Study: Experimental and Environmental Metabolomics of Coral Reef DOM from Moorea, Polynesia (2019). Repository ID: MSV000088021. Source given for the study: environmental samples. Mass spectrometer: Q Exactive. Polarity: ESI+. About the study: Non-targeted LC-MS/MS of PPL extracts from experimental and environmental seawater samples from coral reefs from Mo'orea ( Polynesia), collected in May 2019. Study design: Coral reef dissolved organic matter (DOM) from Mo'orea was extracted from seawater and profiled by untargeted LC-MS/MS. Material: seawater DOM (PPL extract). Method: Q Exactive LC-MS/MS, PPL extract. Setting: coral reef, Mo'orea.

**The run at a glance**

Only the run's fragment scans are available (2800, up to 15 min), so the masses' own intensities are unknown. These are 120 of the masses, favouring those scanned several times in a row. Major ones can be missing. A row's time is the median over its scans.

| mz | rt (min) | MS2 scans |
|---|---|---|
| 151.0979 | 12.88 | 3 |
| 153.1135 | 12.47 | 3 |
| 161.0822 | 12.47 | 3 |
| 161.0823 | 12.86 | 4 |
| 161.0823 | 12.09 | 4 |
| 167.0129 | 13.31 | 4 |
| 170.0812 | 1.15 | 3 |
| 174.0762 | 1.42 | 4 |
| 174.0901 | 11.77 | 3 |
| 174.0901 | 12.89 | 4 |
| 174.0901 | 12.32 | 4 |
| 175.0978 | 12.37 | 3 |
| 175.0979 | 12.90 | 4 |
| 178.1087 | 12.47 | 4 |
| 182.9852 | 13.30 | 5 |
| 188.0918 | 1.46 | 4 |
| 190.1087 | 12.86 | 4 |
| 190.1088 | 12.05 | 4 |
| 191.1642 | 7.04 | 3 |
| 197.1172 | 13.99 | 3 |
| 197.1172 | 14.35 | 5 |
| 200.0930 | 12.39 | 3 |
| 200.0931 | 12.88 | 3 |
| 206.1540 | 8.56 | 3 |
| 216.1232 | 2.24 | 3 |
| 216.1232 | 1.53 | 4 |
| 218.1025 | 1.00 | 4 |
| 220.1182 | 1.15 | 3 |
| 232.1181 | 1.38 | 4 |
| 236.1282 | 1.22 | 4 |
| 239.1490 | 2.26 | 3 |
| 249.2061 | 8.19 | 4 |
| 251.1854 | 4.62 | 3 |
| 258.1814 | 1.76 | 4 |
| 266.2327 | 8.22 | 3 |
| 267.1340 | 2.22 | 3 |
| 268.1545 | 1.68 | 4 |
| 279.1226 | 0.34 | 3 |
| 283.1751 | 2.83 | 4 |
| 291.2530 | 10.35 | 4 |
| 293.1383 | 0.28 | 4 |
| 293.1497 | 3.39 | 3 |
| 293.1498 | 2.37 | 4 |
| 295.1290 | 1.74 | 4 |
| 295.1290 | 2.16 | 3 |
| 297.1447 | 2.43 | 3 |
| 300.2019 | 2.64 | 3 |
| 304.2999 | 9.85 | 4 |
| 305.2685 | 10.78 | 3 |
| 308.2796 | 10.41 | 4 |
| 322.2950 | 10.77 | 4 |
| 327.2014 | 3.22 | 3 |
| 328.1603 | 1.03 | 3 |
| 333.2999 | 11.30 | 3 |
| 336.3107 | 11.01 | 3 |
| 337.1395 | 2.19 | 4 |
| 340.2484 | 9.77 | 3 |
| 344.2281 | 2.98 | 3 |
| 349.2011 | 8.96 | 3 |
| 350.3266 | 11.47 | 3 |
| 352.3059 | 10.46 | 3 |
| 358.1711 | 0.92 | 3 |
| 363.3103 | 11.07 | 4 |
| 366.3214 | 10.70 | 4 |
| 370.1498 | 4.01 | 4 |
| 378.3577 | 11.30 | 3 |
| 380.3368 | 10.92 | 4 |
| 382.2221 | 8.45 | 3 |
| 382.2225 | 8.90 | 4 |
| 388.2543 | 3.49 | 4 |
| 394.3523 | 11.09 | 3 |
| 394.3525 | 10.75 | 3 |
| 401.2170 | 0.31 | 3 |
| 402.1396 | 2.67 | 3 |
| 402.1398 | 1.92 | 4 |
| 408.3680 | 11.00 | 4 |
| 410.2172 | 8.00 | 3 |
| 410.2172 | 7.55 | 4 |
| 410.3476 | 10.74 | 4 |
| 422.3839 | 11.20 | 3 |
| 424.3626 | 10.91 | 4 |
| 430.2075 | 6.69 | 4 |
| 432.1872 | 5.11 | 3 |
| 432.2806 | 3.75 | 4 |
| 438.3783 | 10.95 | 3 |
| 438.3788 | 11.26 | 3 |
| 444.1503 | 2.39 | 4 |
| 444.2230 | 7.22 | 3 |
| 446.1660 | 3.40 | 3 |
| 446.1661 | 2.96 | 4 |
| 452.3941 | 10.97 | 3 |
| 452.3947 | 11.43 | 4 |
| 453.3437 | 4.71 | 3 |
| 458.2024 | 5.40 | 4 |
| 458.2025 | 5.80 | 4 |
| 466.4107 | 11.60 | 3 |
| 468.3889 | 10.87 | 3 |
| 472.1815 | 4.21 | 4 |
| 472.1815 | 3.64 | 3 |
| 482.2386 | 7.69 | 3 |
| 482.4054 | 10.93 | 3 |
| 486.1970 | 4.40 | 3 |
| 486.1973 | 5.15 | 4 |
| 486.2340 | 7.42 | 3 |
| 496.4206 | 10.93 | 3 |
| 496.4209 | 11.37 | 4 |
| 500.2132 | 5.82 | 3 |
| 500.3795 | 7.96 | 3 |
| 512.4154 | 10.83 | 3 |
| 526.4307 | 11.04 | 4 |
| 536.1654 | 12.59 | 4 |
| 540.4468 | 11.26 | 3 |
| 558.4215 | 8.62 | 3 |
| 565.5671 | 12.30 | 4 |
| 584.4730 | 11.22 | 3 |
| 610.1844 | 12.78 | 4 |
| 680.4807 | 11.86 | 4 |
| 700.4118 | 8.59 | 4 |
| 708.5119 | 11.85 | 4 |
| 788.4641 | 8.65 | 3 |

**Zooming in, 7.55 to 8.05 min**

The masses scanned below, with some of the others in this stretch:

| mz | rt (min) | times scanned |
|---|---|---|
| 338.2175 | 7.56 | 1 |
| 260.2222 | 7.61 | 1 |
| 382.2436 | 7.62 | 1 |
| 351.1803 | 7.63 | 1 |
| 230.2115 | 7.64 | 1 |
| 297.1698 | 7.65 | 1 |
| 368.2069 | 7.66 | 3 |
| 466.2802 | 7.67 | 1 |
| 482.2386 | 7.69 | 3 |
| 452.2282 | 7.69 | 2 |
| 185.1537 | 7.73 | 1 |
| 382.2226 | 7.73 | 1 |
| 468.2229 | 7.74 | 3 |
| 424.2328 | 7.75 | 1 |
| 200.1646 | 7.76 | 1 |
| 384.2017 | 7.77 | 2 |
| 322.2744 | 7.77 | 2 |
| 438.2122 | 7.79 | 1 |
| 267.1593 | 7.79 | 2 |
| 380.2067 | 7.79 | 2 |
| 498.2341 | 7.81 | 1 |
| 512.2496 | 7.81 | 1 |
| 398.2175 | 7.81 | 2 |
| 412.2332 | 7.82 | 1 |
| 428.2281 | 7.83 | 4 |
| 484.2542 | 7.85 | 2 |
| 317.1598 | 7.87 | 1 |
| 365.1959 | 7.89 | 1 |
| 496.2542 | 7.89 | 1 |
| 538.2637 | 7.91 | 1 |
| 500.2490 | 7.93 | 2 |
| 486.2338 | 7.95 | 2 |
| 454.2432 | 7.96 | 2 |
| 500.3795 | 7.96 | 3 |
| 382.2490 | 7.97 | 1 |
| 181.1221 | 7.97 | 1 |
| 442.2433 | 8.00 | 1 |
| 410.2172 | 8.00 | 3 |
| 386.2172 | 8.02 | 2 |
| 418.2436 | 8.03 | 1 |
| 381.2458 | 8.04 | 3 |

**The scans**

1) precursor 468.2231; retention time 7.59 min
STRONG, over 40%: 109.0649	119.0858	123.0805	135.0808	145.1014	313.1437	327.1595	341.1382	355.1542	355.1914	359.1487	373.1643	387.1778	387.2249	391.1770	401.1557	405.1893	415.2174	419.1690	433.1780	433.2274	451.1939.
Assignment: C23H34NO9+; most likely C23H30O9 as [M+NH4]+. No structure assigned.
Peak formulas, by exact mass:
  373.1643 C21H25O6+
  359.1487 C20H23O6+
  355.1914 C22H27O4+
  355.1542 C21H23O5+
  341.1382 C20H21O5+
  327.1595 C20H23O4+
  145.1014 C11H13+
  135.0808 C9H11O+
  123.0805 C8H11O+
  119.0858 C9H11+
  109.0649 C7H9O+

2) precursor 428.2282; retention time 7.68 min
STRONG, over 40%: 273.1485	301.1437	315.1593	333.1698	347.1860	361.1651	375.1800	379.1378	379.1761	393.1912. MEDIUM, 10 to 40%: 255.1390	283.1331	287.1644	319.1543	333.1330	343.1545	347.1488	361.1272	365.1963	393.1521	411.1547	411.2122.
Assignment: C21H34NO8+; most likely C21H30O8 as [M+NH4]+. No structure assigned.
Peak formulas, by exact mass:
  393.1912 C21H29O7+ (H2O + NH3 lost)
  379.1761 C20H27O7+
  375.1800 C21H27O6+ (2 H2O + NH3 lost)
  365.1963 C20H29O6+ (CH5NO2 lost)
  361.1651 C20H25O6+
  347.1860 C20H27O5+
  347.1488 C19H23O6+
  343.1545 C20H23O5+
  333.1698 C19H25O5+
  333.1330 C18H21O6+
  319.1543 C18H23O5+
  315.1593 C19H23O4+
  301.1437 C18H21O4+
  287.1644 C18H23O3+
  283.1331 C18H19O3+

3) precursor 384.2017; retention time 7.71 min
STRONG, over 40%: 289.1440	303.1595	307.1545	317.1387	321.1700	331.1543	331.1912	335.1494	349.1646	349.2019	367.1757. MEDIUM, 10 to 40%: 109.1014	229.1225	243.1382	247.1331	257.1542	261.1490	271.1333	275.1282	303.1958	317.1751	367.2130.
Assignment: C19H30NO7+; most likely C19H26O7 as [M+NH4]+. No structure assigned.
Peak formulas, by exact mass:
  367.1757 C19H27O7+ (NH3 lost)
  349.1646 C19H25O6+ (H2O + NH3 lost)
  335.1494 C18H23O6+
  331.1543 C19H23O5+ (2 H2O + NH3 lost)
  321.1700 C18H25O5+ (CH5NO2 lost)
  317.1387 C18H21O5+
  307.1545 C17H23O5+ (C2H7NO2 lost)
  303.1595 C18H23O4+
  289.1440 C17H21O4+
  275.1282 C16H19O4+
  271.1333 C17H19O3+
  261.1490 C16H21O3+ (C3H9NO4 lost)
  257.1542 C17H21O2+
  247.1331 C15H19O3+ (C4H11NO4 lost)
  243.1382 C16H19O2+
  109.1014 C8H13+

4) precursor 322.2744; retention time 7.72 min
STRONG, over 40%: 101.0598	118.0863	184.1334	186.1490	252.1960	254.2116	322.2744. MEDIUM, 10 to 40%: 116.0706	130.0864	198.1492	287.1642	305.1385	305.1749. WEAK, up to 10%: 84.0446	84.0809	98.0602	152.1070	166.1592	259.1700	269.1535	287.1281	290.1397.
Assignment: C20H36NO2+; most likely C20H35NO2 as [M+H]+. No structure assigned.
Peak formulas, by exact mass:
  322.2744 C20H36NO2+ (precursor)
  254.2116 C15H28NO2+ (C5H8 lost)
  252.1960 C15H26NO2+ (C5H10 lost)
  198.1492 C11H20NO2+ (C9H16 lost)
  186.1490 C10H20NO2+ (C10H16 lost)
  184.1334 C10H18NO2+ (C10H18 lost)
  166.1592 C11H20N+ (C9H16O2 lost)
  152.1070 C9H14NO+ (C11H22O lost)
  130.0864 C6H12NO2+ (C14H24 lost)
  118.0863 C5H12NO2+
  116.0706 C5H10NO2+
  101.0598 C5H9O2+
  98.0602 C5H8NO+
  84.0809 C5H10N+
  84.0446 C4H6NO+

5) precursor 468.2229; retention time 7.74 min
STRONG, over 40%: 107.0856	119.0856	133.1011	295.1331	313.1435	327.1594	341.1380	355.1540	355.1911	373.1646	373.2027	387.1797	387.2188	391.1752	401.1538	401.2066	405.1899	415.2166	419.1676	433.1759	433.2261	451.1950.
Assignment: C23H34NO9+; most likely C23H30O9 as [M+NH4]+. No structure assigned.
Peak formulas, by exact mass:
  391.1752 C21H27O7+ (C2H7NO2 lost)
  387.1797 C22H27O6+
  373.1646 C21H25O6+
  355.1911 C22H27O4+
  355.1540 C21H23O5+
  341.1380 C20H21O5+
  327.1594 C20H23O4+
  133.1011 C10H13+
  119.0856 C9H11+
  107.0856 C8H11+

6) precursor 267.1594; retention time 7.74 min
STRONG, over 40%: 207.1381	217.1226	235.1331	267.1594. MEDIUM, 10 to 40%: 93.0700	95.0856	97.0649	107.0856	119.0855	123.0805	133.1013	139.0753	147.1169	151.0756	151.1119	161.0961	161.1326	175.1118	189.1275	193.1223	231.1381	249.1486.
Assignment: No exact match. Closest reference: Methyl jasmonate, CCC=CCC1C(=O)CCC1CC(=O)OC ([M+H]+ 225.1485), shifted by +42.0106 (+C2H2O). That gives C15H22O4 ([M+H]+). The formula is firmer than the structure.
Peak formulas, by exact mass:
  267.1594 C15H23O4+ (precursor)
  249.1486 C15H21O3+ (H2O lost)
  235.1331 C14H19O3+ (CH4O lost)
  231.1381 C15H19O2+ (2 H2O lost)
  217.1226 C14H17O2+
  207.1381 C13H19O2+ (C2H4O2 lost)
  193.1223 C12H17O2+ (C3H6O2 lost)
  189.1275 C13H17O+ (C2H6O3 lost)
  175.1118 C12H15O+ (C3H8O3 lost)
  161.1326 C12H17+ (C3H6O4 lost)
  161.0961 C11H13O+ (C4H10O3 lost)
  151.1119 C10H15O+ (C5H8O3 lost)
  151.0756 C9H11O2+ (C6H12O2 lost)
  147.1169 C11H15+ (C4H8O4 lost)
  139.0753 C8H11O2+ (C7H12O2 lost)
  133.1013 C10H13+ (C5H10O4 lost)
  123.0805 C8H11O+ (C7H12O3 lost)
  119.0855 C9H11+ (C6H12O4 lost)
  107.0856 C8H11+ (C7H12O4 lost)
  97.0649 C6H9O+ (C9H14O3 lost)
  95.0856 C7H11+ (C8H12O4 lost)
  93.0700 C7H9+ (C8H14O4 lost)

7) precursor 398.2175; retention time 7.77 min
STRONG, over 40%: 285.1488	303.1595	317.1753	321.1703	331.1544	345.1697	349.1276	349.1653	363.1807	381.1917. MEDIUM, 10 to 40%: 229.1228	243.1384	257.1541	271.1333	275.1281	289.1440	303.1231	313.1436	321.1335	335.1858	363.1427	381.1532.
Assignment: C20H32NO7+; most likely C20H28O7 as [M+NH4]+. No structure assigned.
Peak formulas, by exact mass:
  381.1917 C20H29O7+ (NH3 lost)
  363.1807 C20H27O6+ (H2O + NH3 lost)
  349.1653 C19H25O6+
  345.1697 C20H25O5+ (2 H2O + NH3 lost)
  335.1858 C19H27O5+ (CH5NO2 lost)
  331.1544 C19H23O5+
  321.1703 C18H25O5+ (C2H7NO2 lost)
  321.1335 C17H21O6+
  317.1753 C19H25O4+
  313.1436 C19H21O4+
  303.1595 C18H23O4+
  303.1231 C17H19O5+
  289.1440 C17H21O4+
  285.1488 C18H21O3+
  271.1333 C17H19O3+
  257.1541 C17H21O2+

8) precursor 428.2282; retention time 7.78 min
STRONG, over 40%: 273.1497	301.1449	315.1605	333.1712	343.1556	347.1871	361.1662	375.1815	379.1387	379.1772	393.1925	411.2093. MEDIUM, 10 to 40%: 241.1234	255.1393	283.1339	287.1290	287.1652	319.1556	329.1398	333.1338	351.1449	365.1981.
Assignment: C21H34NO8+; most likely C21H30O8 as [M+NH4]+. No structure assigned.

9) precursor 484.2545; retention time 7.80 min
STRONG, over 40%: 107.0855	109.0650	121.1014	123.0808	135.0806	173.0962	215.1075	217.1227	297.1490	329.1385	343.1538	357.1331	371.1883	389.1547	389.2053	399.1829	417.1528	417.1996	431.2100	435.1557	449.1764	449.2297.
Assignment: The ion is C24H38NO9+. A better scan would help confirm this.
Peak formulas, by exact mass:
  417.1996 C19H31NO9+•
  389.2053 C18H31NO8+•
  217.1227 C14H17O2+
  215.1075 C14H15O2+
  173.0962 C12H13O+
  135.0806 C9H11O+
  123.0808 C8H11O+
  121.1014 C9H13+
  109.0650 C7H9O+
  107.0855 C8H11+

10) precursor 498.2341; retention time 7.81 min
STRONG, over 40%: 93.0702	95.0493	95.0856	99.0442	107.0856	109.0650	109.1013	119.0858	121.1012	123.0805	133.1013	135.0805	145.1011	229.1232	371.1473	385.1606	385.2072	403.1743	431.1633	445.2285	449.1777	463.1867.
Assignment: C24H36NO10+; most likely C24H32O10 as [M+NH4]+. No structure assigned.
Peak formulas, by exact mass:
  403.1743 C22H27O7+
  229.1232 C15H17O2+
  145.1011 C11H13+
  135.0805 C9H11O+
  133.1013 C10H13+
  123.0805 C8H11O+
  121.1012 C9H13+
  119.0858 C9H11+
  109.1013 C8H13+
  109.0650 C7H9O+
  107.0856 C8H11+
  99.0442 C5H7O2+
  95.0856 C7H11+
  95.0493 C6H7O+
  93.0702 C7H9+

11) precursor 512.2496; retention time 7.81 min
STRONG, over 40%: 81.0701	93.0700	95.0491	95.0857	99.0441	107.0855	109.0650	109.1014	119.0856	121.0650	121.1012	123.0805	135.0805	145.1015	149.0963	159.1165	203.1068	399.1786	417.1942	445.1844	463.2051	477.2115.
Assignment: C25H38NO10+; most likely C25H34O10 as [M+NH4]+. No structure assigned.
Peak formulas, by exact mass:
  477.2115 C25H33O9+ (H2O + NH3 lost)
  203.1068 C13H15O2+
  159.1165 C12H15+
  149.0963 C10H13O+
  145.1015 C11H13+
  135.0805 C9H11O+
  123.0805 C8H11O+
  121.1012 C9H13+
  121.0650 C8H9O+
  119.0856 C9H11+
  109.1014 C8H13+
  109.0650 C7H9O+
  107.0855 C8H11+
  99.0441 C5H7O2+
  95.0857 C7H11+
  95.0491 C6H7O+
  93.0700 C7H9+
  81.0701 C6H9+

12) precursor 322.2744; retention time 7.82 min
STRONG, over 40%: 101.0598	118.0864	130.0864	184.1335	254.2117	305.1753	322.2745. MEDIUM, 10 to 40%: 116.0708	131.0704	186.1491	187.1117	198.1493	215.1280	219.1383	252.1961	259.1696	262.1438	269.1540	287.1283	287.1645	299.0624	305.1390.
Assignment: C20H36NO2+; most likely C20H35NO2 as [M+H]+. No structure assigned.
Peak formulas, by exact mass:
  322.2745 C20H36NO2+ (precursor)
  254.2117 C15H28NO2+ (C5H8 lost)
  252.1961 C15H26NO2+ (C5H10 lost)
  198.1493 C11H20NO2+ (C9H16 lost)
  186.1491 C10H20NO2+ (C10H16 lost)
  184.1335 C10H18NO2+ (C10H18 lost)
  130.0864 C6H12NO2+ (C14H24 lost)
  118.0864 C5H12NO2+
  116.0708 C5H10NO2+
  101.0598 C5H9O2+

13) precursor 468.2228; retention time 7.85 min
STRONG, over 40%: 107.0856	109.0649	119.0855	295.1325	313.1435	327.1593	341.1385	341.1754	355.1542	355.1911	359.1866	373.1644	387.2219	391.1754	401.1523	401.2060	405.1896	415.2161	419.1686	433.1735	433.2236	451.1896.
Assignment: C23H34NO9+; most likely C23H30O9 as [M+NH4]+. No structure assigned.
Peak formulas, by exact mass:
  391.1754 C21H27O7+ (C2H7NO2 lost)
  373.1644 C21H25O6+
  359.1866 C21H27O5+ (C2H7NO4 lost)
  355.1911 C22H27O4+
  355.1542 C21H23O5+
  341.1754 C21H25O4+
  341.1385 C20H21O5+
  327.1593 C20H23O4+
  119.0855 C9H11+
  109.0649 C7H9O+
  107.0856 C8H11+

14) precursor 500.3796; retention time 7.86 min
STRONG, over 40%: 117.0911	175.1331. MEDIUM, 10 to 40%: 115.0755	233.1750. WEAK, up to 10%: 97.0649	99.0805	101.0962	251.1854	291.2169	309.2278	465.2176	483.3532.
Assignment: [M+NH4]+ of C24H50O9, probably PPG (8), CC(O)COC(C)COC(C)COC(C)COC(C)COC(C)COC(C)COC(C)CO.
Peak formulas, by exact mass:
  483.3532 C24H51O9+ (NH3 lost)
  233.1750 C12H25O4+
  175.1331 C9H19O3+
  117.0911 C6H13O2+
  115.0755 C6H11O2+
  99.0805 C6H11O+
Possible structures for C24H50O9 [M+NH4]+ (probability):
  PPG (8), CC(O)COC(C)COC(C)COC(C)COC(C)COC(C)COC(C)COC(C)CO (76%)
  OCCCOCCCOCCCOCCCOCCCOCCCOCCCOCCCO (5%)
  CC(O)COC(C)COC(C)COC(C)COCC(C)OCC(C)OCC(C)OCC(C)O (4%)
  something else (15%)

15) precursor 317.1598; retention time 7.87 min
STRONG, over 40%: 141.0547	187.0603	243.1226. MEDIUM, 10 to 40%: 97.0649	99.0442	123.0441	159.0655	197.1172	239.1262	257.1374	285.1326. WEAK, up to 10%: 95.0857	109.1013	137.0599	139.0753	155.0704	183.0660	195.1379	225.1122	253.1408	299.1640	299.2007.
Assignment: C15H25O7+; most likely C15H24O7 as [M+H]+. No structure assigned.
Peak formulas, by exact mass:
  285.1326 C14H21O6+ (CH4O lost)
  243.1226 C12H19O5+ (C3H6O2 lost)
  225.1122 C12H17O4+ (C3H8O3 lost)
  197.1172 C11H17O3+ (C4H8O4 lost)
  195.1379 C12H19O2+ (C3H6O5 lost)
  187.0603 C8H11O5+ (C7H14O2 lost)
  183.0660 C9H11O4+ (C6H14O3 lost)
  159.0655 C7H11O4+ (C8H14O3 lost)
  155.0704 C8H11O3+ (C7H14O4 lost)
  141.0547 C7H9O3+ (C8H16O4 lost)
  139.0753 C8H11O2+ (C7H14O5 lost)
  137.0599 C8H9O2+ (C7H16O5 lost)
  123.0441 C7H7O2+ (C8H18O5 lost)
  109.1013 C8H13+
  99.0442 C5H7O2+
  97.0649 C6H9O+
  95.0857 C7H11+

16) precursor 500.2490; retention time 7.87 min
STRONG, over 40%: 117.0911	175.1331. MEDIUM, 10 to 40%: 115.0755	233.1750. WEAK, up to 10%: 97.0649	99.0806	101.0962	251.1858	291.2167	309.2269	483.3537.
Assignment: Best ion formula, uncertain: C24H38NO10+. A better scan would help confirm this.
Peak formulas, by exact mass:
  233.1750 C12H25O4+
  175.1331 C9H19O3+
  117.0911 C6H13O2+
  115.0755 C6H11O2+
  99.0806 C6H11O+

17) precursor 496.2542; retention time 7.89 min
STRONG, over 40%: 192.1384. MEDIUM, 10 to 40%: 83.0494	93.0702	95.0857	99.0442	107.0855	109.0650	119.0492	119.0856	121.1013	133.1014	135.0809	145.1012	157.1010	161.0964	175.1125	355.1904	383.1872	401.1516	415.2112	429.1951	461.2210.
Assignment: Best ion formula, uncertain: C25H38NO9+.
Peak formulas, by exact mass:
  415.2112 C24H31O6+
  355.1904 C22H27O4+
  192.1384 C12H18NO+
  175.1125 C12H15O+
  161.0964 C11H13O+
  157.1010 C12H13+
  145.1012 C11H13+
  135.0809 C9H11O+
  133.1014 C10H13+
  121.1013 C9H13+
  119.0856 C9H11+
  119.0492 C8H7O+
  109.0650 C7H9O+
  107.0855 C8H11+
  99.0442 C5H7O2+
  95.0857 C7H11+
  93.0702 C7H9+
  83.0494 C5H7O+

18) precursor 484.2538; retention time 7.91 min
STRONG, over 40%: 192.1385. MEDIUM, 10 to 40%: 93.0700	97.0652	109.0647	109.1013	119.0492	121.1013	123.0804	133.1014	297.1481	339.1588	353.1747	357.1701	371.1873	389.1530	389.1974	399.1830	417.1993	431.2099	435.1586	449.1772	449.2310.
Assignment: The ion is C24H38NO9+.
Peak formulas, by exact mass:
  417.1993 C19H31NO9+•
  357.1701 C21H25O5+
  353.1747 C22H25O4+
  339.1588 C21H23O4+
  192.1385 C12H18NO+
  133.1014 C10H13+
  123.0804 C8H11O+
  121.1013 C9H13+
  119.0492 C8H7O+
  109.1013 C8H13+
  109.0647 C7H9O+
  97.0652 C6H9O+
  93.0700 C7H9+

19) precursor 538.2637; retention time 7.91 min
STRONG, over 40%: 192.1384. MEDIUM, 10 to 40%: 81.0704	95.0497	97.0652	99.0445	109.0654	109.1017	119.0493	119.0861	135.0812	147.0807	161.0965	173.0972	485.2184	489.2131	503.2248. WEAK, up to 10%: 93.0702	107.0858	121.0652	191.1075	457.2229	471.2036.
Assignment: Best ion formula, uncertain: C27H40NO10+. A better scan would help confirm this.
Peak formulas, by exact mass:
  489.2131 C26H33O9+
  485.2184 C27H33O8+ (2 H2O + NH3 lost)
  457.2229 C26H33O7+
  192.1384 C12H18NO+
  191.1075 C12H15O2+
  173.0972 C12H13O+
  161.0965 C11H13O+
  147.0807 C10H11O+
  135.0812 C9H11O+
  121.0652 C8H9O+
  119.0861 C9H11+
  119.0493 C8H7O+
  109.1017 C8H13+
  109.0654 C7H9O+
  107.0858 C8H11+
  99.0445 C5H7O2+
  97.0652 C6H9O+
  95.0497 C6H7O+
  93.0702 C7H9+
  81.0704 C6H9+

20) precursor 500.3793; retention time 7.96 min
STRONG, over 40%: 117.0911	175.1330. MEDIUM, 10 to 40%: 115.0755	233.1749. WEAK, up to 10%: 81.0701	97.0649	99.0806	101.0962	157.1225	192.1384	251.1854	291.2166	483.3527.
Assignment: [M+NH4]+ of C24H50O9, probably PPG (8), CC(O)COC(C)COC(C)COC(C)COC(C)COC(C)COC(C)COC(C)CO.
Peak formulas, by exact mass:
  483.3527 C24H51O9+ (NH3 lost)
  233.1749 C12H25O4+
  192.1384 C12H18NO+
  175.1330 C9H19O3+
  117.0911 C6H13O2+
  115.0755 C6H11O2+
  99.0806 C6H11O+
Possible structures for C24H50O9 [M+NH4]+ (probability):
  PPG (8), CC(O)COC(C)COC(C)COC(C)COC(C)COC(C)COC(C)COC(C)CO (76%)
  OCCCOCCCOCCCOCCCOCCCOCCCOCCCOCCCO (5%)
  CC(O)COC(C)COC(C)COC(C)COCC(C)OCC(C)OCC(C)OCC(C)O (4%)
  something else (15%)

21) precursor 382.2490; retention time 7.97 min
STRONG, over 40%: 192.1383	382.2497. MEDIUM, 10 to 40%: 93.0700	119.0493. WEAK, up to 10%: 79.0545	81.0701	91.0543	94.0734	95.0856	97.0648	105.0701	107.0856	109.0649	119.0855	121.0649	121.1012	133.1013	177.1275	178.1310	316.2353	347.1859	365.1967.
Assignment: Formula candidates: C23H32N3O2+, score 0.57. If right, neutral C23H31N3O2, [M+H]+. Under C23H32N3O2+: assigned product ions: 192.1383 C12H18NO+, 177.1275 C12H17O+, 133.1013 C10H13+, 121.1012 C9H13+, 121.0649 C8H9O+, 119.0855 C9H11+, 119.0493 C8H7O+, 109.0649 C7H9O+, 107.0856 C8H11+, 105.0701 C8H9+, 97.0648 C6H9O+, 95.0856 C7H11+, 93.0700 C7H9+, 91.0543 C7H7+, 81.0701 C6H9+, 79.0545 C6H7+.

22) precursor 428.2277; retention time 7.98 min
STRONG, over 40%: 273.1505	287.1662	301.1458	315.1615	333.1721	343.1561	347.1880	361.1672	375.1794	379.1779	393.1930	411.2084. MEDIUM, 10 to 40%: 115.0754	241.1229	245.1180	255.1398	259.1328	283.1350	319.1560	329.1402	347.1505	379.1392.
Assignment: The ion is C21H34NO8+. A better scan would help confirm this.

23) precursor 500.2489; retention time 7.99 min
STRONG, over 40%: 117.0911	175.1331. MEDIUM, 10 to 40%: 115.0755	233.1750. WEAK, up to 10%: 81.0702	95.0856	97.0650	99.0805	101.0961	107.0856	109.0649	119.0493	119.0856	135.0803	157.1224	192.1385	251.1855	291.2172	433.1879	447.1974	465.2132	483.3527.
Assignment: Best ion formula, uncertain: C24H38NO10+. A better scan would help confirm this.
Peak formulas, by exact mass:
  291.2172 C15H31O5+
  233.1750 C12H25O4+
  192.1385 C12H18NO+
  175.1331 C9H19O3+
  117.0911 C6H13O2+
  115.0755 C6H11O2+
  101.0961 C6H13O+
  99.0805 C6H11O+
  97.0650 C6H9O+

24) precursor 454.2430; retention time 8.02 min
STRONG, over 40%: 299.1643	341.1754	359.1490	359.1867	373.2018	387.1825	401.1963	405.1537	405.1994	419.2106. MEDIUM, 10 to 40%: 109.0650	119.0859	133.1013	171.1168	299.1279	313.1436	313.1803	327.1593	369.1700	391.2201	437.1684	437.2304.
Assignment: The ion is C23H36NO8+.
Peak formulas, by exact mass:
  401.1963 C23H29O6+ (2 H2O + NH3 lost)
  373.2018 C22H29O5+
  369.1700 C22H25O5+
  359.1490 C20H23O6+
  341.1754 C21H25O4+
  327.1593 C20H23O4+
  313.1803 C20H25O3+
  171.1168 C13H15+
  133.1013 C10H13+
  119.0859 C9H11+
  109.0650 C7H9O+

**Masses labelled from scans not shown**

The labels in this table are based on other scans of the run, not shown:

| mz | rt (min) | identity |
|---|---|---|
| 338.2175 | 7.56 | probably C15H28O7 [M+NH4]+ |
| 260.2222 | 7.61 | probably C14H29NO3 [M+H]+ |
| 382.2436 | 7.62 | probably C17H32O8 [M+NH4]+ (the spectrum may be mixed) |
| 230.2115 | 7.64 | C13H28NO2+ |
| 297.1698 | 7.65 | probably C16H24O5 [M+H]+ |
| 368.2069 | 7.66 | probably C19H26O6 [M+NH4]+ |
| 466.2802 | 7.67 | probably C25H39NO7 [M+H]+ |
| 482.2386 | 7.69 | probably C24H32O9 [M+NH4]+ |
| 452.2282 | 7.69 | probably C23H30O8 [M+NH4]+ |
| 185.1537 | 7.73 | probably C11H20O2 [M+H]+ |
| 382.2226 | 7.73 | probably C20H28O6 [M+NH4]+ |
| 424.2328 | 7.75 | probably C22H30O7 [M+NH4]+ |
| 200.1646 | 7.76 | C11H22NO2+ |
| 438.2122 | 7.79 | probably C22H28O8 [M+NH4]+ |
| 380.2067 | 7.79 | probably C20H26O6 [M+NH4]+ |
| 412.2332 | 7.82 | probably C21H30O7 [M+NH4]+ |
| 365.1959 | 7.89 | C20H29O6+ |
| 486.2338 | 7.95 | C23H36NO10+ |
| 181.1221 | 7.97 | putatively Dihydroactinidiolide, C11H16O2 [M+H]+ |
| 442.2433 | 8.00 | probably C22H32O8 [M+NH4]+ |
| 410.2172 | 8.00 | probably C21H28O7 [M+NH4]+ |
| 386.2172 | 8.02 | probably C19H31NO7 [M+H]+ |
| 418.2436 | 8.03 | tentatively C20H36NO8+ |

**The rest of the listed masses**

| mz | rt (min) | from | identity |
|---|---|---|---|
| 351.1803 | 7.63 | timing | probably [M+H]+ of the molecule that gives 368.2069 (C19H26O6) |
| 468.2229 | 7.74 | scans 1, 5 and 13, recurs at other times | probably C23H30O9 [M+NH4]+ (perhaps background, or a peak's tail) |
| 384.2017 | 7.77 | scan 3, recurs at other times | probably C19H26O7 [M+NH4]+ (perhaps background, or a peak's tail) |
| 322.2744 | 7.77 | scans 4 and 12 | probably C20H35NO2 [M+H]+ |
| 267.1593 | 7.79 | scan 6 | probably C15H22O4 [M+H]+ |
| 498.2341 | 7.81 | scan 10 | probably C24H32O10 [M+NH4]+ |
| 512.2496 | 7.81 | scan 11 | probably C25H34O10 [M+NH4]+ |
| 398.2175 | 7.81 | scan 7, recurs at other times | probably C20H28O7 [M+NH4]+ (perhaps background, or a peak's tail) |
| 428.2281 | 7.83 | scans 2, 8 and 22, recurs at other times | probably C21H30O8 [M+NH4]+ (perhaps background, or a peak's tail) |
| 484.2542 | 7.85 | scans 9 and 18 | probably C24H38NO9+ |
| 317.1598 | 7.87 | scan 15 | probably C15H24O7 [M+H]+ |
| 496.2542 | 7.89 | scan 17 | tentatively C25H38NO9+ |
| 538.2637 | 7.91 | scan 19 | tentatively C27H40NO10+ |
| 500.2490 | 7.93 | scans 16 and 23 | tentatively C24H38NO10+ |
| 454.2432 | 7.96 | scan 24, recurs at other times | C23H36NO8+ (perhaps background, or a peak's tail) |
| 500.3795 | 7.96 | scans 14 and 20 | likely PPG (8), C24H50O9 [M+NH4]+, usually a lab contaminant |
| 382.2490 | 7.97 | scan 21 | not assigned |
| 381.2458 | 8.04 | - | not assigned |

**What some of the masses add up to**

- At 7.66 min, 2 masses probably come from one molecule, C19H26O6: 368.2069 [M+NH4]+ and 351.1803 [M+H]+.